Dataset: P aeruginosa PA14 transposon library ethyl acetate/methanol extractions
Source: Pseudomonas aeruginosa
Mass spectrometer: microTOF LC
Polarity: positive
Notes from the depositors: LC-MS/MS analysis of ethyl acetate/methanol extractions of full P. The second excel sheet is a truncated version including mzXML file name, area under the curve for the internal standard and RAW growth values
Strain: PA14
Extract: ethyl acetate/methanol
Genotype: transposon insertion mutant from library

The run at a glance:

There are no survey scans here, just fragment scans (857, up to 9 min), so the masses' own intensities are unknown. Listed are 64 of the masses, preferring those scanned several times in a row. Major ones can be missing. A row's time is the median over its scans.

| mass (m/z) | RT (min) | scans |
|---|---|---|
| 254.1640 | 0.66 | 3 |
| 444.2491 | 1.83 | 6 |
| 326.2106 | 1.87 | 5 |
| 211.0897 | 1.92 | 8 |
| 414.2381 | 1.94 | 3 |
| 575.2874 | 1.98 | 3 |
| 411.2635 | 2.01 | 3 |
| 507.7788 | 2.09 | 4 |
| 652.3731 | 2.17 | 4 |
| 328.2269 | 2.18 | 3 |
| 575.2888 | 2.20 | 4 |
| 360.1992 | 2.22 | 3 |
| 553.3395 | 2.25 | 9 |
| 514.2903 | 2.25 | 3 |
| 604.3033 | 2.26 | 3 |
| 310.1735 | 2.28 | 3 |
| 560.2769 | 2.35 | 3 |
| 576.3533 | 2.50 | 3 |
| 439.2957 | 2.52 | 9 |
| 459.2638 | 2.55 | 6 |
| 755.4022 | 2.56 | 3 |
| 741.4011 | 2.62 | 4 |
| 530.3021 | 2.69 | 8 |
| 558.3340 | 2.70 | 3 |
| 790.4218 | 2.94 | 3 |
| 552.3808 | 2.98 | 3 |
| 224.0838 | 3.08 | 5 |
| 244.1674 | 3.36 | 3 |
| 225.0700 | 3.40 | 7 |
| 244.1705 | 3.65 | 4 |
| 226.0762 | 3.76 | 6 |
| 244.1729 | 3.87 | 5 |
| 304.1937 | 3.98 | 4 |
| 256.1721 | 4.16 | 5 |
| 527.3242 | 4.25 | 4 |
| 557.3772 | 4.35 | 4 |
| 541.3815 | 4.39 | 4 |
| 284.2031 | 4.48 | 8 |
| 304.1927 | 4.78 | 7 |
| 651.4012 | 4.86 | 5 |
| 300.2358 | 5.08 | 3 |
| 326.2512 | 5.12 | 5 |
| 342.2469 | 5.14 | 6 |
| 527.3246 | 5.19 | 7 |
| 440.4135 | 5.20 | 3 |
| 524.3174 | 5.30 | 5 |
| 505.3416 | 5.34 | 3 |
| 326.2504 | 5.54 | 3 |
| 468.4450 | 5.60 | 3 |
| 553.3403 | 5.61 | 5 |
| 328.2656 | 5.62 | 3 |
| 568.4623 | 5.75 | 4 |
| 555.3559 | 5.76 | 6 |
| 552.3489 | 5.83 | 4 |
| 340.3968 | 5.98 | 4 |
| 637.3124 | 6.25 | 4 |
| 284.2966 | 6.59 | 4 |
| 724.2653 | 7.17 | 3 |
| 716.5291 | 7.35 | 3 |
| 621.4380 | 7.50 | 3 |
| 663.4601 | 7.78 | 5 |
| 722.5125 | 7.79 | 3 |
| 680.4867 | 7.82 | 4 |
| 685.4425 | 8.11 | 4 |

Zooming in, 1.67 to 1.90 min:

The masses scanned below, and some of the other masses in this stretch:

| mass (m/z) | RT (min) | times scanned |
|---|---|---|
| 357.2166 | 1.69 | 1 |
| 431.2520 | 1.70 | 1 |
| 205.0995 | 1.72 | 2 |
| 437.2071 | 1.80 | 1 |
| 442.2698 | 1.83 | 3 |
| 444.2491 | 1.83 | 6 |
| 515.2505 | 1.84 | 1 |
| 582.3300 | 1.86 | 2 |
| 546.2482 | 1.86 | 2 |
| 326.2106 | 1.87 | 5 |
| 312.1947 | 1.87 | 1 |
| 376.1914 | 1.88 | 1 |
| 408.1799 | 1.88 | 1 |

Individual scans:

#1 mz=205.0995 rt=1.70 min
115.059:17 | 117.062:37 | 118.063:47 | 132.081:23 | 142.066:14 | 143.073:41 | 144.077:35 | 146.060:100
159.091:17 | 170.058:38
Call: [M+H]+ of C11H12N2O2, probably Tryptophan, NC(Cc1c[nH]c2ccccc12)C(=O)O.
Fragment ions:
159.091: C10H11N2+ tryptophan immonium
146.060: C9H8NO+
142.066: C10H8N+
132.081: C9H10N+ (*Cc1c[nH]c2ccccc12)
118.063: C8H8N+ (*c1c[nH]c2ccccc12)
Possible structures for C11H12N2O2 [M+H]+ (probability):
Tryptophan, NC(Cc1c[nH]c2ccccc12)C(=O)O: 71%
something else: 29%

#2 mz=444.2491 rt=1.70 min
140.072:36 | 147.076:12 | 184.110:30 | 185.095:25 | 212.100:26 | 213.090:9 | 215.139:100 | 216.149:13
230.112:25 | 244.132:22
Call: Likely formula C19H33N5O7 ([M+H]+, ion C19H34N5O7+). A better scan would help confirm this.
Fragment ions:
216.149: C13H18N3+
215.139: C10H19N2O3+
213.090: C14H13O2+
185.095: C13H13O+
184.110: C13H14N+
147.076: C5H11N2O3+
140.072: C7H10NO2+

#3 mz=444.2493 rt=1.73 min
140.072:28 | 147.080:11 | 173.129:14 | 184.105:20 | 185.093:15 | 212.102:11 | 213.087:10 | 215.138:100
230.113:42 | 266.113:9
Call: Likely formula C19H33N5O7 ([M+H]+, ion C19H34N5O7+).
Fragment ions:
230.113: C9H16N3O4+
215.138: C10H19N2O3+
213.087: C9H13N2O4+
212.102: C9H14N3O3+
185.093: C8H13N2O3+
173.129: C8H17N2O2+
147.080: C10H11O+
140.072: C7H10NO2+
Possible structures for C19H33N5O7 [M+H]+ (probability):
CC(C)C(NC(=O)C1CCCN1C(=O)C(NC(=O)C(N)CCC(N)=O)C(C)O)C(=O)O (in silico): 14%
CC(C)C(NC(=O)C1CCCN1C(=O)C(CCC(N)=O)NC(=O)C(N)C(C)O)C(=O)O (in silico): 3%
something else: 83%

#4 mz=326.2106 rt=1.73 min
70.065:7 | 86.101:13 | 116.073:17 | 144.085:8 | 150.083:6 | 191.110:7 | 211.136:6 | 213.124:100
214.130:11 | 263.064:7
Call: Tentative composition C16H28N3O4+. A better scan would help confirm this.
Fragment ions:
213.124: C10H17N2O3+
70.065: C4H8N+
Possible structures for C16H27N3O4 [M+H]+ (probability):
Ile-Pro-Pro, CCC(C)C(N)C(=O)N1CCCC1C(=O)N1CCCC1C(=O)O: 18%
Leu-Pro-Pro, CC(C)CC(N)C(=O)N1CCCC1C(=O)N1CCCC1C(=O)O: 16%
something else: 66%

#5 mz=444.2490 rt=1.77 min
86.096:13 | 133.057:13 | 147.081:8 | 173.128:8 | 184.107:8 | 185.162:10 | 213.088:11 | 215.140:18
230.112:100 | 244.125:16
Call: Likely formula C19H33N5O7 ([M+H]+, ion C19H34N5O7+). A better scan would help confirm this.
Fragment ions:
244.125: C5H18N5O6+
215.140: C10H19N2O3+
213.088: C9H13N2O4+
184.107: C8H14N3O2+
173.128: C8H17N2O2+
147.081: C10H11O+
86.096: C5H12N+
Possible structures for C19H33N5O7 [M+H]+ (probability):
CC(C)C(NC(=O)C1CCCN1C(=O)C(NC(=O)C(N)CCC(N)=O)C(C)O)C(=O)O (in silico): 11%
something else: 89%

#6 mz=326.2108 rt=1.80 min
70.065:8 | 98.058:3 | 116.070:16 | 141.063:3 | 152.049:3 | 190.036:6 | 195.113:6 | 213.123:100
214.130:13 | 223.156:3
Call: Tentative composition C16H28N3O4+. A better scan would help confirm this.
Fragment ions:
213.123: C10H17N2O3+
195.113: C10H15N2O2+
116.070: C5H10NO2+
70.065: C4H8N+
Possible structures for C16H27N3O4 [M+H]+ (probability):
Ile-Pro-Pro, CCC(C)C(N)C(=O)N1CCCC1C(=O)N1CCCC1C(=O)O: 21%
Leu-Pro-Pro, CC(C)CC(N)C(=O)N1CCCC1C(=O)N1CCCC1C(=O)O: 19%
something else: 60%

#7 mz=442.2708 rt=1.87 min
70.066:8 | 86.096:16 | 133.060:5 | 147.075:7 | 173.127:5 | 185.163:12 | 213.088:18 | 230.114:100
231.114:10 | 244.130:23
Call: Likely formula C20H35N5O6 ([M+H]+, ion C20H36N5O6+).
Fragment ions:
244.130: C10H18N3O4+
230.114: C9H16N3O4+
133.060: C4H9N2O3+
86.096: C5H12N+
70.066: C4H8N+
Possible structures for C20H35N5O6 [M+H]+ (probability):
CCC(C)C(N)C(=O)NC(C(=O)N1CCCC1C(=O)NC(CC(N)=O)C(=O)O)C(C)C (in silico): 6%
CC(C)CC(N)C(=O)NC(C(=O)N1CCCC1C(=O)NC(CC(N)=O)C(=O)O)C(C)C (in silico): 4%
something else: 90%

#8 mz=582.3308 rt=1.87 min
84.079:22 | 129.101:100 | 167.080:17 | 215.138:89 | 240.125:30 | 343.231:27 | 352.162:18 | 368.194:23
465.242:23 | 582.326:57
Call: Likely formula C26H43N7O8 ([M+H]+, ion C26H44N7O8+). A better scan would help confirm this.
Fragment ions:
582.326: C26H44N7O8+ (precursor)
465.242: C21H33N6O6+
368.194: C16H26N5O5+
352.162: C15H22N5O5+
215.138: C10H19N2O3+
129.101: C6H13N2O+
84.079: C5H10N+

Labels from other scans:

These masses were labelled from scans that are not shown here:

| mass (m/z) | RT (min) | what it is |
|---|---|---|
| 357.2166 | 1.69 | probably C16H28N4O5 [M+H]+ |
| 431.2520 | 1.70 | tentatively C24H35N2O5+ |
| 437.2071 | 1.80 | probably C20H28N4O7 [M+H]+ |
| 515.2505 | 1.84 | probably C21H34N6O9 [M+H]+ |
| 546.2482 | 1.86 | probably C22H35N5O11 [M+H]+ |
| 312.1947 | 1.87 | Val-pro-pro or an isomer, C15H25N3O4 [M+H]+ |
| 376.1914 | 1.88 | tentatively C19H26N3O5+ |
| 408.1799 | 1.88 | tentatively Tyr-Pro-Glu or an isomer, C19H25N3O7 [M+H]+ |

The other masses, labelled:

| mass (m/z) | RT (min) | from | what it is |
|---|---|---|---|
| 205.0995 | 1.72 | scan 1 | likely Tryptophan, C11H12N2O2 [M+H]+ |
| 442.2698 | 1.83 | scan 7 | probably C20H35N5O6 [M+H]+ |
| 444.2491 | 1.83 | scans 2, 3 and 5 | probably C19H33N5O7 [M+H]+ |
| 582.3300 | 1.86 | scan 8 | probably C26H43N7O8 [M+H]+ |
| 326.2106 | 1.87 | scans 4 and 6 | tentatively C16H28N3O4+ |